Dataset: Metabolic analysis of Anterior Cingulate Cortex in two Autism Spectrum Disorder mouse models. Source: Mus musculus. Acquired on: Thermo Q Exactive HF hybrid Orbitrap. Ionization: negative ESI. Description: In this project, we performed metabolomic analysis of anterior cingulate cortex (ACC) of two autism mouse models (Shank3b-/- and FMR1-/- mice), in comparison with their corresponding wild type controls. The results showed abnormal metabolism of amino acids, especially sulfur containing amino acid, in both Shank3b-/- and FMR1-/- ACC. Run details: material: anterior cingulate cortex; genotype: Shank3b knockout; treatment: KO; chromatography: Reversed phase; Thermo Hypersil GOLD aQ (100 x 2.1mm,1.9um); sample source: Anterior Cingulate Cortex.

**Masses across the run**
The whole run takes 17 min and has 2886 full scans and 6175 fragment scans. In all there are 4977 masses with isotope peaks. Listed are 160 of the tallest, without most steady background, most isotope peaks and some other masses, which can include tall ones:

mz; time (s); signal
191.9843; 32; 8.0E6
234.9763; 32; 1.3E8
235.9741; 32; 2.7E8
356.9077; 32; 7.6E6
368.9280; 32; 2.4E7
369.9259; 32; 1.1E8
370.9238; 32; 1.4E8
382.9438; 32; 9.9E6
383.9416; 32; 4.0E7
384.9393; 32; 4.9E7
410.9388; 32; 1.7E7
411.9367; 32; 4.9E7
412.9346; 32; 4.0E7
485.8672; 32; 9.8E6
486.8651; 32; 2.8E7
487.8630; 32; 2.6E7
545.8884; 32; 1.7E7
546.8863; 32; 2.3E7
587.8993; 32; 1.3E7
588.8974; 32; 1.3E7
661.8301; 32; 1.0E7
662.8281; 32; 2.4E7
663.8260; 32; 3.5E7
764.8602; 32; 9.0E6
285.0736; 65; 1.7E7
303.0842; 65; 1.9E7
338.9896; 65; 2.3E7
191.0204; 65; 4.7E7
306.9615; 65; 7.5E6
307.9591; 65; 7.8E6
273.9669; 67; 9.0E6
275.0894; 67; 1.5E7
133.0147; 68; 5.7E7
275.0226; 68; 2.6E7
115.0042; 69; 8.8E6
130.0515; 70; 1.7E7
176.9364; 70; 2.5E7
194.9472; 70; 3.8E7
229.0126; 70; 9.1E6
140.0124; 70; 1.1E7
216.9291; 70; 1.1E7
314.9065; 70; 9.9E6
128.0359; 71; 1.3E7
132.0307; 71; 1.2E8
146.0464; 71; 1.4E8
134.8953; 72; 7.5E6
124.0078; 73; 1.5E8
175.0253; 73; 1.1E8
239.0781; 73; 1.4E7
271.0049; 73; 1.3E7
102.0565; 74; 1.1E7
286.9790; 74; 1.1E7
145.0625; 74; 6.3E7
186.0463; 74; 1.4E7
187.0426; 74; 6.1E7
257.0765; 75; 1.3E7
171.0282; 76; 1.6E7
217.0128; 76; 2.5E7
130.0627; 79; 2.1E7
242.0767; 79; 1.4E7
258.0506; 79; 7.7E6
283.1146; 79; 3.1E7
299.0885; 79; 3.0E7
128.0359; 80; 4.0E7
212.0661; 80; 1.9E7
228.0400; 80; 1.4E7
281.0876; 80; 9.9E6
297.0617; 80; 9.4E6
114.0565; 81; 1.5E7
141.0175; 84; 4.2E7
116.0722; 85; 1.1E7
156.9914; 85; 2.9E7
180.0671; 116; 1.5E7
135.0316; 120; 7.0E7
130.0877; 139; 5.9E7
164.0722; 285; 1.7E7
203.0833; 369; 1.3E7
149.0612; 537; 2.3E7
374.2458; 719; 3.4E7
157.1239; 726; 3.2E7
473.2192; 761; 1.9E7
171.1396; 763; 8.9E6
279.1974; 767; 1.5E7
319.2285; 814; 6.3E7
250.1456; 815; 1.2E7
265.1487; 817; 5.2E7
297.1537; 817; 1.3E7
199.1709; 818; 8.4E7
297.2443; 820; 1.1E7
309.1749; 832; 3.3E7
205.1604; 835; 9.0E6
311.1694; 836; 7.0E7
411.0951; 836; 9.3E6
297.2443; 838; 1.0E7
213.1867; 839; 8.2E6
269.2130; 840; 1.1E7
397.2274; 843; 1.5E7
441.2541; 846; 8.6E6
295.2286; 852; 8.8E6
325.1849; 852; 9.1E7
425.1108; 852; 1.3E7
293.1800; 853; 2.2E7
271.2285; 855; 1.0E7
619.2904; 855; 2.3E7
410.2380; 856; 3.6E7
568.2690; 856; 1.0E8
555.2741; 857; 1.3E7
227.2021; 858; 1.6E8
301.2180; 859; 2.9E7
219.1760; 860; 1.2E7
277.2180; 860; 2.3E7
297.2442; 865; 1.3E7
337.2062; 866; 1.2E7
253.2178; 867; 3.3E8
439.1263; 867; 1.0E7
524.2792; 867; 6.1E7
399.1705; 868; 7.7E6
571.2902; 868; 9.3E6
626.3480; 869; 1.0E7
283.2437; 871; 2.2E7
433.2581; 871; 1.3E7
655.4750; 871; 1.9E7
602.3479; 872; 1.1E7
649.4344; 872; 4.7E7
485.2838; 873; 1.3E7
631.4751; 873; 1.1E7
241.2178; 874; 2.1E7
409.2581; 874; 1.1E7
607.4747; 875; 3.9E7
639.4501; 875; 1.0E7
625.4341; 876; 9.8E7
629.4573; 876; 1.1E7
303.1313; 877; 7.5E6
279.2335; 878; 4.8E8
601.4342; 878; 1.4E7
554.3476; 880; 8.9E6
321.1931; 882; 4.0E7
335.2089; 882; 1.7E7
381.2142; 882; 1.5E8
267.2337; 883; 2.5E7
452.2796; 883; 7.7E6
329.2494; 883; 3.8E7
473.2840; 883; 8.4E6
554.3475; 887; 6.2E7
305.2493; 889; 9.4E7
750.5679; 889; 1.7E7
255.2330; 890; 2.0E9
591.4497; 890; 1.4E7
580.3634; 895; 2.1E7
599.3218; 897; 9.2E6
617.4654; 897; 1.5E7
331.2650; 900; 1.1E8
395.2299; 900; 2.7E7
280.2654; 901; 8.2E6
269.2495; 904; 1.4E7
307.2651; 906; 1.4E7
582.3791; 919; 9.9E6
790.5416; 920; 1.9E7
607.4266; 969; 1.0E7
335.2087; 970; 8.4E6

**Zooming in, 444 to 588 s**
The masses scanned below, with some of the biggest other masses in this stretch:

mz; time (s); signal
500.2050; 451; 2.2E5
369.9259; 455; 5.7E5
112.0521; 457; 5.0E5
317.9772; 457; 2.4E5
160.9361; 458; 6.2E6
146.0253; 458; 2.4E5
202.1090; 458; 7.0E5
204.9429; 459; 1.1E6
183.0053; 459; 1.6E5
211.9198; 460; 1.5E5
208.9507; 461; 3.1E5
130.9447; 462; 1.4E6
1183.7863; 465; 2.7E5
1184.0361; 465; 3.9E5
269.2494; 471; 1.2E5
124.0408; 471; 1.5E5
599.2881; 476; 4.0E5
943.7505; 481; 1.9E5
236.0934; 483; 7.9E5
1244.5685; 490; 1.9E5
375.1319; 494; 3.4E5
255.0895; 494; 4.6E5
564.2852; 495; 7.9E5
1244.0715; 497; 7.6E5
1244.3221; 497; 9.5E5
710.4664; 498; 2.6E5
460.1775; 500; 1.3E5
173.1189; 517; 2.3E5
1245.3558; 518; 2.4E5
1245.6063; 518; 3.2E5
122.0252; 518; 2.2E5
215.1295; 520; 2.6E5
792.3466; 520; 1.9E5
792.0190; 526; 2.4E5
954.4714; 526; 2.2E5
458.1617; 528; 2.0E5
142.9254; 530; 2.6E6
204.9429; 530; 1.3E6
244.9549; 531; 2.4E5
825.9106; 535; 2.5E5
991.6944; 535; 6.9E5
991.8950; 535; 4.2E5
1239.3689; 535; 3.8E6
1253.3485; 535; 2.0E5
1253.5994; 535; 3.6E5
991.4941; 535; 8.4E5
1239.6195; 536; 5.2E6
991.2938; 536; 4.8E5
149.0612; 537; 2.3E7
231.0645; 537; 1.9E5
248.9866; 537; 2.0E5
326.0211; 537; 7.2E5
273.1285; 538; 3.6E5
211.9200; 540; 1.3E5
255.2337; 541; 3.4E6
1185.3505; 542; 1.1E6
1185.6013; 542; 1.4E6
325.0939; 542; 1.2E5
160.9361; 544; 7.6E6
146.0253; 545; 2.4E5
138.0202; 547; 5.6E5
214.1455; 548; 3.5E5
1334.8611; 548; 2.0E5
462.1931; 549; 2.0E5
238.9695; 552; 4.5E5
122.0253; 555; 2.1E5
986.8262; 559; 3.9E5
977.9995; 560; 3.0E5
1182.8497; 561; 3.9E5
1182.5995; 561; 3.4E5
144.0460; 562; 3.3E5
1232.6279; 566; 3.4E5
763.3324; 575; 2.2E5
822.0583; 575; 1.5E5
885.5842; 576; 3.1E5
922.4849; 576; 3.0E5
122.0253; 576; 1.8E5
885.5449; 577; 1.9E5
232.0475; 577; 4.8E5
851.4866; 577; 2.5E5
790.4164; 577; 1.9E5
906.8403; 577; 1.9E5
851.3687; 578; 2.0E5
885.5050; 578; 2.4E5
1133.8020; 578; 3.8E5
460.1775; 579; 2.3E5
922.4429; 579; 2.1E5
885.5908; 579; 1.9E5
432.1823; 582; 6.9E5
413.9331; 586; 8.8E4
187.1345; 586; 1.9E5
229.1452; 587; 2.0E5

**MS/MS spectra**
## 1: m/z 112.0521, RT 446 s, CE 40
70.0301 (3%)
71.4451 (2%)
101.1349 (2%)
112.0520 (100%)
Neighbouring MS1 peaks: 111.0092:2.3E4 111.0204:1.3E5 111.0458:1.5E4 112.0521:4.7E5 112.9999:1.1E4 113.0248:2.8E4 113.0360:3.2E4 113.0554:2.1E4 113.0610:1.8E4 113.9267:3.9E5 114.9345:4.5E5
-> Composition C4H6N3O-; not identified further. A better scan would help confirm this.

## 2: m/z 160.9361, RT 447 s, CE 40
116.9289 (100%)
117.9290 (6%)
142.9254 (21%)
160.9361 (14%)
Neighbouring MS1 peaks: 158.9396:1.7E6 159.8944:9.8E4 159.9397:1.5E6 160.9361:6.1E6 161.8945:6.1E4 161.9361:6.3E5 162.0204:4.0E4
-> Reads as inorganic or metal-containing ion.

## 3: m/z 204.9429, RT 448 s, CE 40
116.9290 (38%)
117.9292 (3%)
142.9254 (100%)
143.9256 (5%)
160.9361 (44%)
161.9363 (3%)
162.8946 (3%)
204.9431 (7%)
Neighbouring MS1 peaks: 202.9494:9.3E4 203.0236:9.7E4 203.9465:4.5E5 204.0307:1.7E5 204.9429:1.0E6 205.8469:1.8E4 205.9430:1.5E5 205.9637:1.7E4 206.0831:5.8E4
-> Reads as inorganic or metal-containing ion.

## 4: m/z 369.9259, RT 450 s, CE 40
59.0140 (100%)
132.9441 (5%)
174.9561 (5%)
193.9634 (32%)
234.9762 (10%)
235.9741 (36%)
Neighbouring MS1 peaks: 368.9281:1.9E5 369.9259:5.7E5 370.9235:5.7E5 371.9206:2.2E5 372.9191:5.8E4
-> Reads as inorganic or metal-containing ion.

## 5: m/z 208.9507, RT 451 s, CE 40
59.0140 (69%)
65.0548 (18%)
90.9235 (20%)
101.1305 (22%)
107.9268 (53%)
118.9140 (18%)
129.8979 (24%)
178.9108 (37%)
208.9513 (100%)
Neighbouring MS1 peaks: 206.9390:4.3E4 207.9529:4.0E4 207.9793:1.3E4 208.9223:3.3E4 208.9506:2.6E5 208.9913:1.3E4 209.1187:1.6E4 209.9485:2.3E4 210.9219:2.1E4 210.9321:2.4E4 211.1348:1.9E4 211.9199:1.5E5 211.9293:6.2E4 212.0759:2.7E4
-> Reads as inorganic or metal-containing ion.

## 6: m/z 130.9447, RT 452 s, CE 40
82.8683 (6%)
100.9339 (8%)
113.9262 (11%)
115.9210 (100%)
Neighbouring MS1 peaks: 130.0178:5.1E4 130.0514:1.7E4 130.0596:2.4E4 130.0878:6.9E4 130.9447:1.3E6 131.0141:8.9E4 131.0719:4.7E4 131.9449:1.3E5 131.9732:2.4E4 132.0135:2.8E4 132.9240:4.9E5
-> Reads as inorganic or metal-containing ion.

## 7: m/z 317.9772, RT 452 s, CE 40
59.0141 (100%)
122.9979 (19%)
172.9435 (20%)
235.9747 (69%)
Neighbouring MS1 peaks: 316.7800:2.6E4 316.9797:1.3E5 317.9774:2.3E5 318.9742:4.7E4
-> Reads as salt cluster ion (C6H11NO8PNaK-).

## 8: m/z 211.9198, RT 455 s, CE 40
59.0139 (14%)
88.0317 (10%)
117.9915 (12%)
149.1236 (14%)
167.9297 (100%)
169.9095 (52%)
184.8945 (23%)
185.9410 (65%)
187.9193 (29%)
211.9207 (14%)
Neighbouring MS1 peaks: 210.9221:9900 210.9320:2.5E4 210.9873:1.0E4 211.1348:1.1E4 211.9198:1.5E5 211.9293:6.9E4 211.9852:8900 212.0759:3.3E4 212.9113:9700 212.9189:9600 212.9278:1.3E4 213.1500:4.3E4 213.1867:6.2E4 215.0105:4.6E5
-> Reads as inorganic or metal-containing ion.

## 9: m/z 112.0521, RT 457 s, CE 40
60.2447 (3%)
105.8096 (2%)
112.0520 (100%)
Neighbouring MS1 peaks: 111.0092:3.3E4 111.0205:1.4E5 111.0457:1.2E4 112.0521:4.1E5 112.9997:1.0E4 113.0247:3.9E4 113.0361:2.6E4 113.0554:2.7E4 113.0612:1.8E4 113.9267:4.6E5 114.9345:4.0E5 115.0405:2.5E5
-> Composition C4H6N3O-; not identified further. A better scan would help confirm this.

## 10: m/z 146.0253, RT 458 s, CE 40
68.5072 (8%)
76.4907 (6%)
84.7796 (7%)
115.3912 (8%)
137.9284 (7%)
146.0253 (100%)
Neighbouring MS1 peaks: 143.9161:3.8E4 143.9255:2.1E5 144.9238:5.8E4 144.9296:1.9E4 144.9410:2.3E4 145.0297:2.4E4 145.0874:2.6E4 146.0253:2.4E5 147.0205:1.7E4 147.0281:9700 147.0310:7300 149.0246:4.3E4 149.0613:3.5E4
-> Best ion formula, uncertain: C8H4NO2-. A better scan would help confirm this.

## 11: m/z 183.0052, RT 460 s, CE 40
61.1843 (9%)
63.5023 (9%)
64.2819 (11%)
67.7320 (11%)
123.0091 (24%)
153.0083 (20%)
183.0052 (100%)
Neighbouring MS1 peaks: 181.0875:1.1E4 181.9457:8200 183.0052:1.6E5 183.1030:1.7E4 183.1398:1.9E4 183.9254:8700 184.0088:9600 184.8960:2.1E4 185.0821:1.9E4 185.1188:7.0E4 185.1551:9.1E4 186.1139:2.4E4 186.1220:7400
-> Likely formula C6H4N2O5 ([M-H]-, ion C6H3N2O5-).

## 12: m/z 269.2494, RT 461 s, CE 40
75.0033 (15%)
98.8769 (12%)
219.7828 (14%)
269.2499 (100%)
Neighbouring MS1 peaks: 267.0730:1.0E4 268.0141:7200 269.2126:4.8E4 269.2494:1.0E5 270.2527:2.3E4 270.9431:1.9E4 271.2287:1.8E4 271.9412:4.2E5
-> Composition C17H33O2-; not identified further.

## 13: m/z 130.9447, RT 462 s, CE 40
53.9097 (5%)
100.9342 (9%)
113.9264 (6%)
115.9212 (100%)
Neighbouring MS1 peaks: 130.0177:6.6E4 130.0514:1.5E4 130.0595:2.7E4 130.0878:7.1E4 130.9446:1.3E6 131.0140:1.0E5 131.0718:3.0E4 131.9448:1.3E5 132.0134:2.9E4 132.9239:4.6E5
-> Reads as inorganic or metal-containing ion.

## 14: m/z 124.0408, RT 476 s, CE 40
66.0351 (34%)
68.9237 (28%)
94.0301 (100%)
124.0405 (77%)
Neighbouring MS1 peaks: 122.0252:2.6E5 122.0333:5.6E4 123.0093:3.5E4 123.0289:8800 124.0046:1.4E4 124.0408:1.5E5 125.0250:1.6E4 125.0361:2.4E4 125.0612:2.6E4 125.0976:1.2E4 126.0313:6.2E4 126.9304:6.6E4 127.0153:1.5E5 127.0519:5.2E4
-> Likely formula C6H7NO2 ([M-H]-, ion C6H6NO2-).
Assigned peaks:
66.0351: C4H4N-
94.0301: C5H4NO-
124.0405: C6H6NO2- (precursor)
Ranked candidates for C6H7NO2 [M-H]-:
5-(hydroxymethyl)-1H-pyrrole-2-carbaldehyde, O=Cc1ccc(CO)[nH]1, p=10%
2-hydroxy-1-(1H-pyrrol-2-yl)ethanone, O=C(CO)c1ccc[nH]1 (in silico), p=6%
6-(hydroxymethyl)pyridin-3-ol, OCc1ccc(O)cn1, p=4%
not listed, p=80%

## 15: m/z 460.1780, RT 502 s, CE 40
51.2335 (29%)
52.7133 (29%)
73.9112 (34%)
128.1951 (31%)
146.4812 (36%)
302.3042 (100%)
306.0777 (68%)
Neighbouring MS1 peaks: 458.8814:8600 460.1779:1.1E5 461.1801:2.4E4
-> Best ion formula, uncertain: C27H26NO6-. Some main peaks are unassigned, so the spectrum may be mixed.

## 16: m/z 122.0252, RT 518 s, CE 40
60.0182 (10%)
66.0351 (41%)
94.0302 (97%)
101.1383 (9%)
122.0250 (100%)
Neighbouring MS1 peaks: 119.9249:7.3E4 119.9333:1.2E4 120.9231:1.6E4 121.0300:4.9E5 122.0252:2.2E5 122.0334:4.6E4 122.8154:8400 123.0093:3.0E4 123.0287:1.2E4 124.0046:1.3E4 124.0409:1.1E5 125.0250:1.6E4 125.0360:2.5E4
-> Likely formula C6H5NO2 ([M-H]-, ion C6H4NO2-).
Assigned peaks:
66.0351: C4H4N-
94.0302: C5H4NO-
122.0250: C6H4NO2- (precursor)
Ranked candidates for C6H5NO2 [M-H]-:
1H-pyrrole-2,5-dicarbaldehyde, O=Cc1ccc(C=O)[nH]1, p=11%
1H-pyrrole-2,4-dicarbaldehyde, O=Cc1c[nH]c(C=O)c1, p=11%
1H-pyrrole-2,3-dicarbaldehyde, O=Cc1cc[nH]c1C=O, p=4%
not listed, p=74%

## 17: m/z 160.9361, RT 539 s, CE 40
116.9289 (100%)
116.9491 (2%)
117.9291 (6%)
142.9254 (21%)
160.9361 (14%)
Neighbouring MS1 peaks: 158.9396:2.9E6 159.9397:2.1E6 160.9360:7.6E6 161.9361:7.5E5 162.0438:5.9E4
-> Reads as inorganic or metal-containing ion.

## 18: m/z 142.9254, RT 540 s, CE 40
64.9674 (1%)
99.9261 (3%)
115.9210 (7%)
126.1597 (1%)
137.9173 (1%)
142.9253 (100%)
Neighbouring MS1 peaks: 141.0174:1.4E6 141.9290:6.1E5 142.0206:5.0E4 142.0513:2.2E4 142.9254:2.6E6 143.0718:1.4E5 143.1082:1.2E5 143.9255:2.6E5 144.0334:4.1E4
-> Reads as inorganic or metal-containing ion.

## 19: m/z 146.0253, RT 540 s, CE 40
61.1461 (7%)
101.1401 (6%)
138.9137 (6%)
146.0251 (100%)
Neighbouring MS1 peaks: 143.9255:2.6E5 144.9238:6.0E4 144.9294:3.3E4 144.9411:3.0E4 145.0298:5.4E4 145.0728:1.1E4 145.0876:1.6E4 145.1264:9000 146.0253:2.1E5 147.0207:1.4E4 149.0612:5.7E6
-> Best ion formula, uncertain: C8H4NO2-. A better scan would help confirm this.

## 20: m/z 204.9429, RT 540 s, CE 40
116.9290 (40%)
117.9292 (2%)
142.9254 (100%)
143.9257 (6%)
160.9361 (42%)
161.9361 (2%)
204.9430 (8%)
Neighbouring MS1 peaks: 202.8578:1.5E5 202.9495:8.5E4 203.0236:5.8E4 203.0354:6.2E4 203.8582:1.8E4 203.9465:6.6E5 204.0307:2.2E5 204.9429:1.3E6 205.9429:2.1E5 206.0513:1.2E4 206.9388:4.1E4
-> Reads as inorganic or metal-containing ion.

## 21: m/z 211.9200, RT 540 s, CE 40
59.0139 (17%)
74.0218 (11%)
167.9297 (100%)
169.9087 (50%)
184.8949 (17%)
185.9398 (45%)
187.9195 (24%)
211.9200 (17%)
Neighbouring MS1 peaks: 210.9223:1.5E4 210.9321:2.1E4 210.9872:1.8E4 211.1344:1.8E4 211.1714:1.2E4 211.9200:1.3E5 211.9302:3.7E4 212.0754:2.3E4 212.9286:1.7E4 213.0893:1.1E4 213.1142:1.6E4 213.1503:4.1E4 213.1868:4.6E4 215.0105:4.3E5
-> Reads as inorganic or metal-containing ion.

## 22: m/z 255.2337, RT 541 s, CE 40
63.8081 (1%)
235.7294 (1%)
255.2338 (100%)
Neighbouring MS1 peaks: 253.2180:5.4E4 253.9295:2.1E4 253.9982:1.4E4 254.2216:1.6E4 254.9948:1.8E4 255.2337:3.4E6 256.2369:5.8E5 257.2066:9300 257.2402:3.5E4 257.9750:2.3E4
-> Best ion formula, uncertain: C16H31O2-. A better scan would help confirm this.

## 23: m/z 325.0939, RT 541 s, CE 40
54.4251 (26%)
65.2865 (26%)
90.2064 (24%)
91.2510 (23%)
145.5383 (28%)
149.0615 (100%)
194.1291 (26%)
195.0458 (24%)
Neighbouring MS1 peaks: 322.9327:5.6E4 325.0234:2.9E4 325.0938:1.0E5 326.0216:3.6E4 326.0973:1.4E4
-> Best ion formula, uncertain: C15H17O8-. Some main peaks are unassigned, so the spectrum may be mixed.

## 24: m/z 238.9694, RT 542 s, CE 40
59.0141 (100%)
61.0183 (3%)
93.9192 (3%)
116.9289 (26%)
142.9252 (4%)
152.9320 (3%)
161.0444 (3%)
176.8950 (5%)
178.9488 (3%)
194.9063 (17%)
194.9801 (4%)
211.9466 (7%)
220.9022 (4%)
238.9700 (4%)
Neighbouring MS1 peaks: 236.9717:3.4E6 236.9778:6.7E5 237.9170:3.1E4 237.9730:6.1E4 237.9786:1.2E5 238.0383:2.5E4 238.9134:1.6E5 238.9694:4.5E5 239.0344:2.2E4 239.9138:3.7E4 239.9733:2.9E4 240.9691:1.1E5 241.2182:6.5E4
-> Formula candidates: C6H7O6S2-, score 0.53. The first would be C6H8O6S2 as [M-H]-.

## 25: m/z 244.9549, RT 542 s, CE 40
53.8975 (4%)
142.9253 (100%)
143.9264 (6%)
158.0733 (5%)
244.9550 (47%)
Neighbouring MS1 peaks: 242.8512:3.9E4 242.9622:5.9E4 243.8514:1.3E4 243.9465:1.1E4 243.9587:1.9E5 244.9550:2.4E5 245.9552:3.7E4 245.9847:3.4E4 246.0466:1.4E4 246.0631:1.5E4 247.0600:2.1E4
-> Reads as inorganic or metal-containing ion.

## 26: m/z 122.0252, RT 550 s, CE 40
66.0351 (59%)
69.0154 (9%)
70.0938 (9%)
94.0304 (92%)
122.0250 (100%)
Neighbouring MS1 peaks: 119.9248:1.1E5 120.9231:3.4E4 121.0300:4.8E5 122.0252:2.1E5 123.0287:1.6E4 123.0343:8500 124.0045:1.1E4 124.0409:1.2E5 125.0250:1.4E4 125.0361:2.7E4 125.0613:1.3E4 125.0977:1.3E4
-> Likely formula C6H5NO2 ([M-H]-, ion C6H4NO2-).
Assigned peaks:
66.0351: C4H4N-
94.0304: C5H4NO-
122.0250: C6H4NO2- (precursor)
Ranked candidates for C6H5NO2 [M-H]-:
3-hydroxypyridine-2-carbaldehyde, O=Cc1ncccc1O, p=11%
4-oxo-1H-pyridine-2-carbaldehyde, O=Cc1cc(=O)cc[nH]1, p=6%
not listed, p=83%

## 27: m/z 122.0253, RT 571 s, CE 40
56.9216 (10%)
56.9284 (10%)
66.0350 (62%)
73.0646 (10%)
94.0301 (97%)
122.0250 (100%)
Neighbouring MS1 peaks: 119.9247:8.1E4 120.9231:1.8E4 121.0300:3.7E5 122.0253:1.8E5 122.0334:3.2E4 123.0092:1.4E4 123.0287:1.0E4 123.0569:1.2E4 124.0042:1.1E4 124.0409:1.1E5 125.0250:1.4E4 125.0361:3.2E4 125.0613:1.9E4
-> Likely formula C6H5NO2 ([M-H]-, ion C6H4NO2-).
Assigned peaks:
66.0350: C4H4N-
94.0301: C5H4NO-
122.0250: C6H4NO2- (precursor)
Ranked candidates for C6H5NO2 [M-H]-:
3-hydroxypyridine-2-carbaldehyde, O=Cc1ncccc1O, p=11%
4-oxo-1H-pyridine-2-carbaldehyde, O=Cc1cc(=O)cc[nH]1, p=5%
2-oxo-2-(1H-pyrrol-2-yl)acetaldehyde, O=CC(=O)c1ccc[nH]1, p=3%
not listed, p=81%

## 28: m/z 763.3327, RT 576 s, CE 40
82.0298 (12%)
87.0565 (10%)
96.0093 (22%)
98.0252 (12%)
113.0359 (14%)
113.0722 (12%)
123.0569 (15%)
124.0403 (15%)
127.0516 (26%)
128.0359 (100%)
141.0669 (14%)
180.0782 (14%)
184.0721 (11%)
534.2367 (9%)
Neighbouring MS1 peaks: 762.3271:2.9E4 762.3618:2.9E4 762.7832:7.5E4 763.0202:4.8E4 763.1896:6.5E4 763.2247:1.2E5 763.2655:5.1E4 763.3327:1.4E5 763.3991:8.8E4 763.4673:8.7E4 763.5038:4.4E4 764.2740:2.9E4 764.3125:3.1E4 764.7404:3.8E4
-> Unknown. The spectrum may be mixed.

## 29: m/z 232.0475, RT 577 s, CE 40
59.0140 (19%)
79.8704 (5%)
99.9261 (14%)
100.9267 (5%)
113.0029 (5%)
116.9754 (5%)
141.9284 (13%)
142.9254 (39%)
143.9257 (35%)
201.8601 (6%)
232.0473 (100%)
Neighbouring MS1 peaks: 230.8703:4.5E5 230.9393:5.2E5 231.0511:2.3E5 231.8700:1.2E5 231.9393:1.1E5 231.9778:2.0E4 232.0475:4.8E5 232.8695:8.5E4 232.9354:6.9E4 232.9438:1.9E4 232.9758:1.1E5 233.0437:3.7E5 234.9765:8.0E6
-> Reads as inorganic or metal-containing ion.

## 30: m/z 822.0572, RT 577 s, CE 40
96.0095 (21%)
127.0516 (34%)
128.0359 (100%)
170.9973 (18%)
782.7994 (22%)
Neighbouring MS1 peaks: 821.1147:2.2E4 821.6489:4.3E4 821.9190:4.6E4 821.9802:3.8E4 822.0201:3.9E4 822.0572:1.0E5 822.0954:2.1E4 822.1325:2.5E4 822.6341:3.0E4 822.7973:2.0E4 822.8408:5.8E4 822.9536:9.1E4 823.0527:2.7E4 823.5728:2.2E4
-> Unassigned. The spectrum may be mixed.

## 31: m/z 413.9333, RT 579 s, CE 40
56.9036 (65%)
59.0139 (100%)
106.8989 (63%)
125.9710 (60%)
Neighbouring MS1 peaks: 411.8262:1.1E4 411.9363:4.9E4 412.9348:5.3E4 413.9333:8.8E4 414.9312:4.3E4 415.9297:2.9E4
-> Reads as inorganic or metal-containing ion.

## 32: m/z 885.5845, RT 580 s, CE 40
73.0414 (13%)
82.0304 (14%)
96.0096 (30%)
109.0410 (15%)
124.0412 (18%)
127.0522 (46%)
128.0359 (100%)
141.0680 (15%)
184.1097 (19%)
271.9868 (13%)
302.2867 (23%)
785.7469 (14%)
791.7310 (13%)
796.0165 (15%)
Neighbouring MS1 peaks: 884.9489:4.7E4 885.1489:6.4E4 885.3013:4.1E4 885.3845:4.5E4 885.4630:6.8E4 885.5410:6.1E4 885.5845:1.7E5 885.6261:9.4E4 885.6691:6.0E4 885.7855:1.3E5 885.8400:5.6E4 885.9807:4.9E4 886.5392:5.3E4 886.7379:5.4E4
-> Unassigned. The spectrum may be mixed.

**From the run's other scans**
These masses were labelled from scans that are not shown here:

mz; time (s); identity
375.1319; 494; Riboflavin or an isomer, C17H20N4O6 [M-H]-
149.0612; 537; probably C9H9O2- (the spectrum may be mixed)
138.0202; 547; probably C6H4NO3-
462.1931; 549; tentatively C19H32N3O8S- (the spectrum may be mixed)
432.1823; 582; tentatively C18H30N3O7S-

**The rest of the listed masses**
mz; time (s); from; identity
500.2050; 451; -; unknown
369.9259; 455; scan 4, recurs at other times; probably an inorganic or metal-containing ion (perhaps background, or a peak's tail)
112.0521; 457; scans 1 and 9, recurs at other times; probably C4H6N3O- (perhaps background, or a peak's tail)
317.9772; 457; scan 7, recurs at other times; probably a salt cluster ion (perhaps background, or a peak's tail)
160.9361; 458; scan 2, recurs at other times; probably an inorganic or metal-containing ion (perhaps background, or a peak's tail)
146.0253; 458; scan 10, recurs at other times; tentatively C8H4NO2- (perhaps background, or a peak's tail)
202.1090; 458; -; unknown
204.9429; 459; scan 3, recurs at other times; probably an inorganic or metal-containing ion (perhaps background, or a peak's tail)
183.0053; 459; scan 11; probably C6H4N2O5 [M-H]-
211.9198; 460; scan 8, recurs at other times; probably an inorganic or metal-containing ion (perhaps background, or a peak's tail)
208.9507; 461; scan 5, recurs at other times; probably an inorganic or metal-containing ion (perhaps background, or a peak's tail)
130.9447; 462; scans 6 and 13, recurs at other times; probably an inorganic or metal-containing ion (perhaps background, or a peak's tail)
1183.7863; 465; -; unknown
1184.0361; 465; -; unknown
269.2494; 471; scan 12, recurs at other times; probably C17H33O2- (perhaps background, or a peak's tail)
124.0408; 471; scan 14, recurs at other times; probably C6H7NO2 [M-H]- (perhaps background, or a peak's tail)
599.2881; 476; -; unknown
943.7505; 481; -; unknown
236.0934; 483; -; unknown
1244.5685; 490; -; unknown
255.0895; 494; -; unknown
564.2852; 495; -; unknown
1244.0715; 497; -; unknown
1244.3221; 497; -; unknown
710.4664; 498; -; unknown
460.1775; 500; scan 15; tentatively C27H26NO6- (the spectrum may be mixed)
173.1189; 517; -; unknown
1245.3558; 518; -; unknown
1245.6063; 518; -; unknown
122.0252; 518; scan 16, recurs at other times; probably C6H5NO2 [M-H]- (perhaps background, or a peak's tail)
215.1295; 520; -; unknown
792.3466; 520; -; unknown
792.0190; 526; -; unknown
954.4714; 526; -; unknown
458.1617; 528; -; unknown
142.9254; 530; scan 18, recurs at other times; probably an inorganic or metal-containing ion (perhaps background, or a peak's tail)
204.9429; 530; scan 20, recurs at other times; probably an inorganic or metal-containing ion (perhaps background, or a peak's tail)
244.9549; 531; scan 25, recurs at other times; probably an inorganic or metal-containing ion (perhaps background, or a peak's tail)
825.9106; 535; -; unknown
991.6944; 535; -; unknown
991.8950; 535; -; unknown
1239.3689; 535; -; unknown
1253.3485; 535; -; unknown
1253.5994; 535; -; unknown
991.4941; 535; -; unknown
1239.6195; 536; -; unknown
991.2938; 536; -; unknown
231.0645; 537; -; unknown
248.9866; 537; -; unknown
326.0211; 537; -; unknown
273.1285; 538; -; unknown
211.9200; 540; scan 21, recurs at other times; probably an inorganic or metal-containing ion (perhaps background, or a peak's tail)
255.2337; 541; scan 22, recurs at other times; tentatively C16H31O2- (perhaps background, or a peak's tail)
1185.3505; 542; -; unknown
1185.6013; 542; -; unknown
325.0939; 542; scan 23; tentatively C15H17O8- (the spectrum may be mixed)
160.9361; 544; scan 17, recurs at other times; probably an inorganic or metal-containing ion (perhaps background, or a peak's tail)
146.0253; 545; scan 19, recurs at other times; tentatively C8H4NO2- (perhaps background, or a peak's tail)
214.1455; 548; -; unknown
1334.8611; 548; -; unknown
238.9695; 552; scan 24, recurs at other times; unknown (perhaps background, or a peak's tail)
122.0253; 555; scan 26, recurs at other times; probably C6H5NO2 [M-H]- (perhaps background, or a peak's tail)
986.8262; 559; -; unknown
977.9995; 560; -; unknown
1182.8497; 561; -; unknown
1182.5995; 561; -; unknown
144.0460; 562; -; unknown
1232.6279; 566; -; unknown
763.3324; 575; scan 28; unknown
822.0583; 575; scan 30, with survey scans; probably an isotope peak of 820.0612
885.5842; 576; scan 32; unknown
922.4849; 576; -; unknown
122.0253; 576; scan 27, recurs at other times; probably C6H5NO2 [M-H]- (perhaps background, or a peak's tail)
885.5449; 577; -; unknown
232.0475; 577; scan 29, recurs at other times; probably an inorganic or metal-containing ion (perhaps background, or a peak's tail)
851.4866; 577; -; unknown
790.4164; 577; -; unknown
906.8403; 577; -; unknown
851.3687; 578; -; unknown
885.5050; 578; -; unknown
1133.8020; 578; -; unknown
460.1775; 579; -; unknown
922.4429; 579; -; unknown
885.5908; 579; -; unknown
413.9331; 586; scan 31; probably an inorganic or metal-containing ion
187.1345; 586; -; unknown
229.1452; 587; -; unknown